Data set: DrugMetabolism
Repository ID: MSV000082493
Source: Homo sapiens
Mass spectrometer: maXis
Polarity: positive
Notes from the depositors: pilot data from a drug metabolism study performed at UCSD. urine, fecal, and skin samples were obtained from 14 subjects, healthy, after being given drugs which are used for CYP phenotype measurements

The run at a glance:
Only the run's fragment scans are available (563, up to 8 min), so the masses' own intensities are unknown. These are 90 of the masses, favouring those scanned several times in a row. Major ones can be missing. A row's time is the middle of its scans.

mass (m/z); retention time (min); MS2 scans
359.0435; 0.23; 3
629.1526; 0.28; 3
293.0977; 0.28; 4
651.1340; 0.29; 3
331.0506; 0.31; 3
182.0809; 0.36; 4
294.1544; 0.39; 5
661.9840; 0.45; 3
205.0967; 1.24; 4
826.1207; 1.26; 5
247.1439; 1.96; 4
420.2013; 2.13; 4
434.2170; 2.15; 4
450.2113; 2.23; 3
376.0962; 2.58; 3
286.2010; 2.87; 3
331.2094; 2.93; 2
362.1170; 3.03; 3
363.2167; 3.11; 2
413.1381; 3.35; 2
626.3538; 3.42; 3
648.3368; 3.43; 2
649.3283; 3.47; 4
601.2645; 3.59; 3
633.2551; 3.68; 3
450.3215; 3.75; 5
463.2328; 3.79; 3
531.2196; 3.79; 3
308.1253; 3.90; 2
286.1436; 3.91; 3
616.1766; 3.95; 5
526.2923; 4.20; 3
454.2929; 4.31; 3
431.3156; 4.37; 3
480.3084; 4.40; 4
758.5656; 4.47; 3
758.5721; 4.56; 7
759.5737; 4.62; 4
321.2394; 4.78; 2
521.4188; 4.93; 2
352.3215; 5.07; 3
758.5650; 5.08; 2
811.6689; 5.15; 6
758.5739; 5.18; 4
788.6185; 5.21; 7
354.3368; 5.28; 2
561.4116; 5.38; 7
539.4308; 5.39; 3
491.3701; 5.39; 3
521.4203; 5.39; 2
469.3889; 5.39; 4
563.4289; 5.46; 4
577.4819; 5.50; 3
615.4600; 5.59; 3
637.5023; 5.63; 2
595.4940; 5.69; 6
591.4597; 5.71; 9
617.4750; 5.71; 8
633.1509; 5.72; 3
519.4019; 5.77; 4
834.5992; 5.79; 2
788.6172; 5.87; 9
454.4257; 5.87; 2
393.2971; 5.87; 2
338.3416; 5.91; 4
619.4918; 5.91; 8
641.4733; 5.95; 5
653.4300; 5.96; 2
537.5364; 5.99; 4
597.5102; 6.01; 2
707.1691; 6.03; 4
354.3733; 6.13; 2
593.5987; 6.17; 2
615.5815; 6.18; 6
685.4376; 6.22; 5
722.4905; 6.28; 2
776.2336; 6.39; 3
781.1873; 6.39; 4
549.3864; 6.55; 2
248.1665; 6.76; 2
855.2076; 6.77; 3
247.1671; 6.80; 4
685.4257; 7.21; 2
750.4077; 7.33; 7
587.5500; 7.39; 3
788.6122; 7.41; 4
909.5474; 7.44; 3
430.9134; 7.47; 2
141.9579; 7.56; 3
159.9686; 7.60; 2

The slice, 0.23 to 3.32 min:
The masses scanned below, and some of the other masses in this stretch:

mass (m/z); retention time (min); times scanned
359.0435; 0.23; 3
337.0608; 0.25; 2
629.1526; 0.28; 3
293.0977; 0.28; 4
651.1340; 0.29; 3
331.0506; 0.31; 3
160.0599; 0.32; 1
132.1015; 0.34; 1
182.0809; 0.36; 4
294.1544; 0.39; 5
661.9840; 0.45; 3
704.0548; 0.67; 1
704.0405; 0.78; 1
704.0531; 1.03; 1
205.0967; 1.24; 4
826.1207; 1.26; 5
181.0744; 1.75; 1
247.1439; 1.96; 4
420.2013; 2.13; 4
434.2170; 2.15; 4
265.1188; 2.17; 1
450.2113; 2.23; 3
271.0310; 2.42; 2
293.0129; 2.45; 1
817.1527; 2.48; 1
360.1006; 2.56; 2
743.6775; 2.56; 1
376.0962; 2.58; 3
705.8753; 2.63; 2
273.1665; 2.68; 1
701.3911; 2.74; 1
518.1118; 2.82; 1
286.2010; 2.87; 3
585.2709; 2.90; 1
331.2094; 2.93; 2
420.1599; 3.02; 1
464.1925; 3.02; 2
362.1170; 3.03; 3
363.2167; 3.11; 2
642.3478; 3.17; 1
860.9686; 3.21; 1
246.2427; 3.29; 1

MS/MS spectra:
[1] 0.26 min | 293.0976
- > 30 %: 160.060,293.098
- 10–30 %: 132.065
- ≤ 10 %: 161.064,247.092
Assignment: Level 2: EDTA | C10H16N2O8 | [M+H]+ | O=C(O)CN(CCN(CC(=O)O)CC(=O)O)CC(=O)O. Class: Carboxylic acids and derivatives.
Peak formulas, by exact mass: m/z 132.065 C5H10NO3+; m/z 160.060 C6H10NO4+; m/z 247.092 C9H15N2O6+ (loss of CH2O2); m/z 293.098 C10H17N2O8+ precursor

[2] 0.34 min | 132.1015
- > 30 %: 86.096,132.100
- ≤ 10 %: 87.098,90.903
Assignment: Likely formula C6H13NO2 ([M+H]+, ion C6H14NO2+). Likely class: Carboxylic acids and derivatives.
Structure candidates for C6H13NO2 [M+H]+, most likely first: 2-(propylamino)propanoic acid, CCCNC(C)C(=O)O 0.05; Leucine, CC(C)CC(N)C(=O)O 0.05; none of these 0.90
Peak formulas, by exact mass: m/z 86.096 C5H12N+ (loss of CH2O2); m/z 132.100 C6H14NO2+ precursor

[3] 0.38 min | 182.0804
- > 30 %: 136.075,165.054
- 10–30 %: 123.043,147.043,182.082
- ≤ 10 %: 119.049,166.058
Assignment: Level 2: Tyrosine | C9H11NO3 | [M+H]+ | NC(Cc1ccc(O)cc1)C(=O)O. Class: Carboxylic acids and derivatives.
Peak formulas, by exact mass: m/z 119.049 C8H7O+ (loss of CH5NO2); m/z 123.043 C7H7O2+ (loss of C2H5NO); m/z 136.075 C8H10NO+ (loss of CH2O2); m/z 147.043 C9H7O2+ (loss of H2O + NH3); m/z 165.054 C9H9O3+ (loss of NH3); m/z 182.082 C9H12NO3+ precursor

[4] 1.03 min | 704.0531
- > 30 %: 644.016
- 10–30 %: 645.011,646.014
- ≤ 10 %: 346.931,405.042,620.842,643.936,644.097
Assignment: Ion C18H21F3N3O23+; neutral C18H20F3N3O23, RDBE 9; structure open.
Peak formulas, by exact mass: m/z 645.011 C16H16F3N2O22+ (loss of C2H5NO)

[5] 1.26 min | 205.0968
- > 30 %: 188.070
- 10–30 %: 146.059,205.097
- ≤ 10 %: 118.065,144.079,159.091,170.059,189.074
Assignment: Level 2: Tryptophan | C11H12N2O2 | [M+H]+ | NC(Cc1c[nH]c2ccccc12)C(=O)O Could also be O=C(O)CNCc1c[nH]c2ccccc12. Compound class: Indoles and derivatives.
Peak formulas, by exact mass: m/z 118.065 C8H8N+ (loss of C3H5NO2); m/z 144.079 C10H10N+ (loss of CH3NO2); m/z 146.059 C9H8NO+ (loss of C2H5NO); m/z 159.091 C10H11N2+ (loss of CH2O2); m/z 170.059 C11H8NO+ (loss of H2O + NH3); m/z 188.070 C11H10NO2+ (loss of NH3); m/z 205.097 C11H13N2O2+ precursor

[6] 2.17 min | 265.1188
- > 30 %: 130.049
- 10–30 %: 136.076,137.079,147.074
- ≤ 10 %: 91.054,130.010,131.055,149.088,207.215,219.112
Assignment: [M+H]+ of C13H16N2O4: Phenylacetylglutamine, NC(=O)CCC(NC(=O)Cc1ccccc1)C(=O)O. Likely class: Carboxylic acids and derivatives.
Structure candidates for C13H16N2O4 [M+H]+, most likely first: Phenylacetylglutamine, NC(=O)CCC(NC(=O)Cc1ccccc1)C(=O)O 0.91; none of these 0.09
Peak formulas, by exact mass: m/z 91.054 C7H7+ benzyl/tropylium; m/z 130.049 C5H8NO3+; m/z 136.076 C8H10NO+; m/z 147.074 C5H11N2O3+; m/z 219.112 C12H15N2O2+ (loss of CH2O2)

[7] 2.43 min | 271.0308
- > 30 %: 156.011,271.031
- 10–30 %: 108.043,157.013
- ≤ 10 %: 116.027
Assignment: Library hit: sulfamethizole; C9H10N4O2S2; [M+H]+; Cc1nnc(NS(=O)(=O)c2ccc(N)cc2)s1. (Benzenoids > Benzene and substituted derivatives).
Peak formulas, by exact mass: m/z 116.027 C3H6N3S+; m/z 156.011 C6H6NO2S+; m/z 271.031 C9H11N4O2S2+ precursor

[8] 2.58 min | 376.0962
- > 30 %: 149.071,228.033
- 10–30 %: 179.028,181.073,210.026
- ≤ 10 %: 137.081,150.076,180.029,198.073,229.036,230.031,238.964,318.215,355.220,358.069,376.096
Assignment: [M+H]+ of C17H17N3O5S; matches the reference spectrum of c1(S(=O)Cc2ncc(C(=O)O)c(OC)c2C)nc2cc(OC)ccc2[nH]1.
Peak formulas, by exact mass: m/z 149.071 C8H9N2O+; m/z 179.028 C8H7N2OS+; m/z 228.033 C9H10NO4S+; m/z 376.096 C17H18N3O5S+ precursor

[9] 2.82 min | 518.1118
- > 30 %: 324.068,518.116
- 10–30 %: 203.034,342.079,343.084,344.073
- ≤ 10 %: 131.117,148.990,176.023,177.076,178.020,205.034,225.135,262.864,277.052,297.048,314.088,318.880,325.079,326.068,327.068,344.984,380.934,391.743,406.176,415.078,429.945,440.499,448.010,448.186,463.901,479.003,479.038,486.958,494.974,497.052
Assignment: Tentatively 1-hydroxymidazolam beta-glucuronide, O=C(O)C1OC(OCc2ncc3n2-c2ccc(Cl)cc2C(c2ccccc2F)=NC3)C(O)C(O)C1O or a related isomer (C24H21ClFN3O7, [M+H]+). Likely class: Benzodiazepines.
Peak formulas, by exact mass: m/z 131.117 C6H15N2O+; m/z 205.034 C7H9O7+; m/z 342.079 C18H14ClFN3O+; m/z 518.116 C24H22ClFN3O7+ precursor

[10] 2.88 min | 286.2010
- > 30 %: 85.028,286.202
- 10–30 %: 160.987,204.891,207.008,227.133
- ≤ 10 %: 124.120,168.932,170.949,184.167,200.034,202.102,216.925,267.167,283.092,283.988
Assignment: The ion is C15H28NO4+. This scan alone may not settle the call.

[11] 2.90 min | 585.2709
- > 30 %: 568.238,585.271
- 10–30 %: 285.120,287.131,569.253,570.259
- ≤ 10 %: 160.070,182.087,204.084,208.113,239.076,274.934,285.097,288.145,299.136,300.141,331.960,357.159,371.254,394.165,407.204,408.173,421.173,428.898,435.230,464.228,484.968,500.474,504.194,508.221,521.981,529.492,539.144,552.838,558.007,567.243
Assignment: Best ion formula, uncertain: C33H37N4O6+. Likely class: Tetrapyrroles and derivatives. This scan alone may not settle the call.
Peak formulas, by exact mass: m/z 160.070 C5H10N3O3+; m/z 208.113 C15H14N+; m/z 239.076 C9H11N4O4+; m/z 285.097 C14H13N4O3+; m/z 288.145 C13H22NO6+; m/z 300.141 C14H22NO6+; m/z 394.165 C23H24NO5+; m/z 407.204 C23H27N4O3+; m/z 504.194 C31H26N3O4+; m/z 508.221 C31H30N3O4+ (loss of C2H7NO2); m/z 568.238 C33H34N3O6+ (loss of NH3); m/z 585.271 C33H37N4O6+ precursor

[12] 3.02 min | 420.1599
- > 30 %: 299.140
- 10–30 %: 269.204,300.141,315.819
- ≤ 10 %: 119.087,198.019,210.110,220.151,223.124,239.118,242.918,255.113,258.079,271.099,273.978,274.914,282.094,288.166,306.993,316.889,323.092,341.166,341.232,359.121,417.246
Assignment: Likely formula C20H25N3O5S ([M+H]+, ion C20H26N3O5S+). This scan alone may not settle the call.
Peak formulas, by exact mass: m/z 119.087 C6H15S+; m/z 210.110 C11H16NO3+; m/z 258.079 C11H16NO4S+; m/z 271.099 C13H19O4S+; m/z 282.094 C17H16NOS+; m/z 323.092 C16H19O5S+ (loss of C4H7N3)

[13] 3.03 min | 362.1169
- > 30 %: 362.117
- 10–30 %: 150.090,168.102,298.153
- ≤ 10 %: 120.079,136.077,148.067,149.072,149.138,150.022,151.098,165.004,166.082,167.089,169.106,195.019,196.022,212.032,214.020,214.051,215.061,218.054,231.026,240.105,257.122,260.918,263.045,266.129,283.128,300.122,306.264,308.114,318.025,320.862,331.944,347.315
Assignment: [M+H]+ of C17H19N3O4S: Omeprazole sulfone, COc1ccc2nc(S(=O)(=O)Cc3ncc(C)c(OC)c3C)[nH]c2c1. Likely class: Benzimidazoles.
Structure candidates for C17H19N3O4S [M+H]+, most likely first: Omeprazole sulfone, COc1ccc2nc(S(=O)(=O)Cc3ncc(C)c(OC)c3C)[nH]c2c1 0.92; none of these 0.08
Peak formulas, by exact mass: m/z 120.079 C8H10N+; m/z 136.077 C8H10NO+; m/z 149.072 C8H9N2O+; m/z 150.022 C4H8NO3S+; m/z 150.090 C9H12NO+; m/z 166.082 C4H12N3O4+; m/z 168.102 C9H14NO2+; m/z 218.054 C10H8N3O3+; m/z 263.045 C12H11N2O3S+ (loss of C5H9NO); m/z 298.153 C17H20N3O2+ (loss of O2S); m/z 300.122 C17H18NO4+ (loss of H2N2S); m/z 362.117 C17H20N3O4S+ precursor

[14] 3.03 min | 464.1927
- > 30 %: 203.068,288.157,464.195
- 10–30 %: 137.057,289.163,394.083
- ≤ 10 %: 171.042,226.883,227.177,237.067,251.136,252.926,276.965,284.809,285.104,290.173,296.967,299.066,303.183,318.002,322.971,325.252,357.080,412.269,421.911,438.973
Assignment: Likely formula C23H29NO9 ([M+H]+, ion C23H30NO9+). Likely class: Organooxygen compounds.
Structure candidates for C23H29NO9 [M+H]+, most likely first: COc1cc(C=CC=CC(=O)N2CCCCC2)ccc1OC1OC(C(=O)O)C(O)C(O)C1O (in silico) 0.20; none of these 0.80
Peak formulas, by exact mass: m/z 137.057 C8H9O2+; m/z 171.042 C11H7O2+; m/z 203.068 C12H11O3+; m/z 227.177 C17H23+; m/z 288.157 C17H22NO3+; m/z 290.173 C17H24NO3+; m/z 464.195 C23H30NO9+ precursor

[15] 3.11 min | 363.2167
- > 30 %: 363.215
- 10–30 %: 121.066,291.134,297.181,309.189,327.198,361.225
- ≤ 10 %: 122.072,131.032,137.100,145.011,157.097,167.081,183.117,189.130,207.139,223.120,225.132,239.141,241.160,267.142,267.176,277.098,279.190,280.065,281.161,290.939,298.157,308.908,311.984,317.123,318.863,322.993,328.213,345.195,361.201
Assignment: Best ion formula, uncertain: C21H31O5+.

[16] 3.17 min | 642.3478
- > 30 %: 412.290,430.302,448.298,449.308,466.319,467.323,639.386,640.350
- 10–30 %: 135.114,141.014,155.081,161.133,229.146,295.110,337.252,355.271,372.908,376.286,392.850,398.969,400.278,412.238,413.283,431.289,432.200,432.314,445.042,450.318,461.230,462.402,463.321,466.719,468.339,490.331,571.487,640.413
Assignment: Best ion formula, uncertain: C32H52NO12+. This scan alone may not settle the call.
Structure candidates for C32H51NO12 [M+H]+, most likely first: CC(CCC(=O)NCC(=O)O)C1CCC2C3C(O)CC4CC(OC5OC(C(=O)O)C(O)C(O)C5O)CCC4(C)C3CC(O)C12C 0.25; CC(CCC(=O)NCC(=O)O)C1CCC2C3CCC4CC(OC5OC(C(=O)O)C(O)C(O)C5O)CC(O)C4(C)C3CC(O)C12C 0.03; none of these 0.72
Peak formulas, by exact mass: m/z 161.133 C12H17+; m/z 295.110 C22H15O+; m/z 337.252 C24H33O+; m/z 376.286 C23H38NO3+; m/z 412.290 C19H42NO8+; m/z 413.283 C30H37O+; m/z 431.289 C30H39O2+; m/z 432.314 C26H42NO4+; m/z 450.318 C26H44NO5+; m/z 466.319 C26H44NO6+; m/z 490.331 C25H48NO8+

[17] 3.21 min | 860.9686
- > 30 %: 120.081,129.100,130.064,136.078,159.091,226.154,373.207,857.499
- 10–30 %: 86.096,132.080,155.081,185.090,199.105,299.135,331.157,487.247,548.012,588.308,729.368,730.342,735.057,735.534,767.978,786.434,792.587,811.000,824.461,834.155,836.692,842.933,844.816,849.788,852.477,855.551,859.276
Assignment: Fragments with one fitting formula: 120.081 C8H10N+, 86.096 C5H12N+. Commonly read as 120.081 (phenylalanine immonium), 86.096 (leucine or isoleucine immonium), though other structures fit.

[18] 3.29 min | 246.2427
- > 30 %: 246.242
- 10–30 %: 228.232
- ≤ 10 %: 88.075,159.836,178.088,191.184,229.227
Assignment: The ion is C14H32NO2+. This scan alone may not settle the call.
Peak formulas, by exact mass: m/z 228.232 C14H30NO+ (loss of H2O); m/z 246.242 C14H32NO2+ precursor

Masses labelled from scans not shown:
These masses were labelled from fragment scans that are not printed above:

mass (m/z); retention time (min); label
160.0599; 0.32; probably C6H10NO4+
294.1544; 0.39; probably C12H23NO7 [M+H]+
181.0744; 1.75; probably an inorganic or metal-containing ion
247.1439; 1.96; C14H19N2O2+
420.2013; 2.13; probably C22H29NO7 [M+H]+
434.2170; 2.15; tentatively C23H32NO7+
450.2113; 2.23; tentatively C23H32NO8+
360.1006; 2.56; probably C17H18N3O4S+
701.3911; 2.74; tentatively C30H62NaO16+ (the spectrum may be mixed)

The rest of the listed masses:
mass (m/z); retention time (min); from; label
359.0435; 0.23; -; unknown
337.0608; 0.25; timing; probably [M+2Na-H]+ of the molecule that gives 293.0977 (putatively EDTA), usually a lab contaminant
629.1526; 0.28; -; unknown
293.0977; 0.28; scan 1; putatively EDTA, C10H16N2O8 [M+H]+, usually a lab contaminant
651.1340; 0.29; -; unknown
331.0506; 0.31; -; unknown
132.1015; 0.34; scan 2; probably C6H13NO2 [M+H]+
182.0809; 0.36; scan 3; putatively Tyrosine, C9H11NO3 [M+H]+
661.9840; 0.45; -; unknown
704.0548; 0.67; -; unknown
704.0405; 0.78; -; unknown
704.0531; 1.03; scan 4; C18H21F3N3O23+
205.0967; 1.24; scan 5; putatively Tryptophan or an isomer, C11H12N2O2 [M+H]+
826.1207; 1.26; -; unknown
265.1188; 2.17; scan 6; Phenylacetylglutamine, C13H16N2O4 [M+H]+
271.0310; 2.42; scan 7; putatively sulfamethizole, C9H10N4O2S2 [M+H]+, often an added standard
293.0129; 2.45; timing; probably [M+Na]+ of the molecule that gives 271.0310 (putatively sulfamethizole), often an added standard
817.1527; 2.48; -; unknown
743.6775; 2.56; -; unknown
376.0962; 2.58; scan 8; putatively COc1ccc2[nH]c(S(=O)Cc3ncc(C(=O)O)c(OC)c3C)nc2c1, C17H17N3O5S [M+H]+
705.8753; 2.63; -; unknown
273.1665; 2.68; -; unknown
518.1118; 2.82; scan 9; tentatively 1-hydroxymidazolam beta-glucuronide or an isomer, C24H21ClFN3O7 [M+H]+
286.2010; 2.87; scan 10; probably C15H28NO4+
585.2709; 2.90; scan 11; tentatively C33H37N4O6+
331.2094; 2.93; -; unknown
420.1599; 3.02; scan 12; probably C20H25N3O5S [M+H]+
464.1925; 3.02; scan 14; probably C23H29NO9 [M+H]+
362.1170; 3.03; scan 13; Omeprazole sulfone, C17H19N3O4S [M+H]+
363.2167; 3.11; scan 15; tentatively C21H31O5+
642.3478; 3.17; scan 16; tentatively C32H52NO12+
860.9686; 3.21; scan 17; unknown
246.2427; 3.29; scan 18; probably C14H32NO2+

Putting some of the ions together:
- At 0.28 min, 2 masses probably come from one molecule, putatively EDTA (C10H16N2O8), usually a lab contaminant: 293.0977 [M+H]+ and 337.0608 [M+2Na-H]+.
- At 2.42 min, 2 masses probably come from one molecule, putatively sulfamethizole (C9H10N4O2S2), often an added standard: 271.0310 [M+H]+ and 293.0129 [M+Na]+.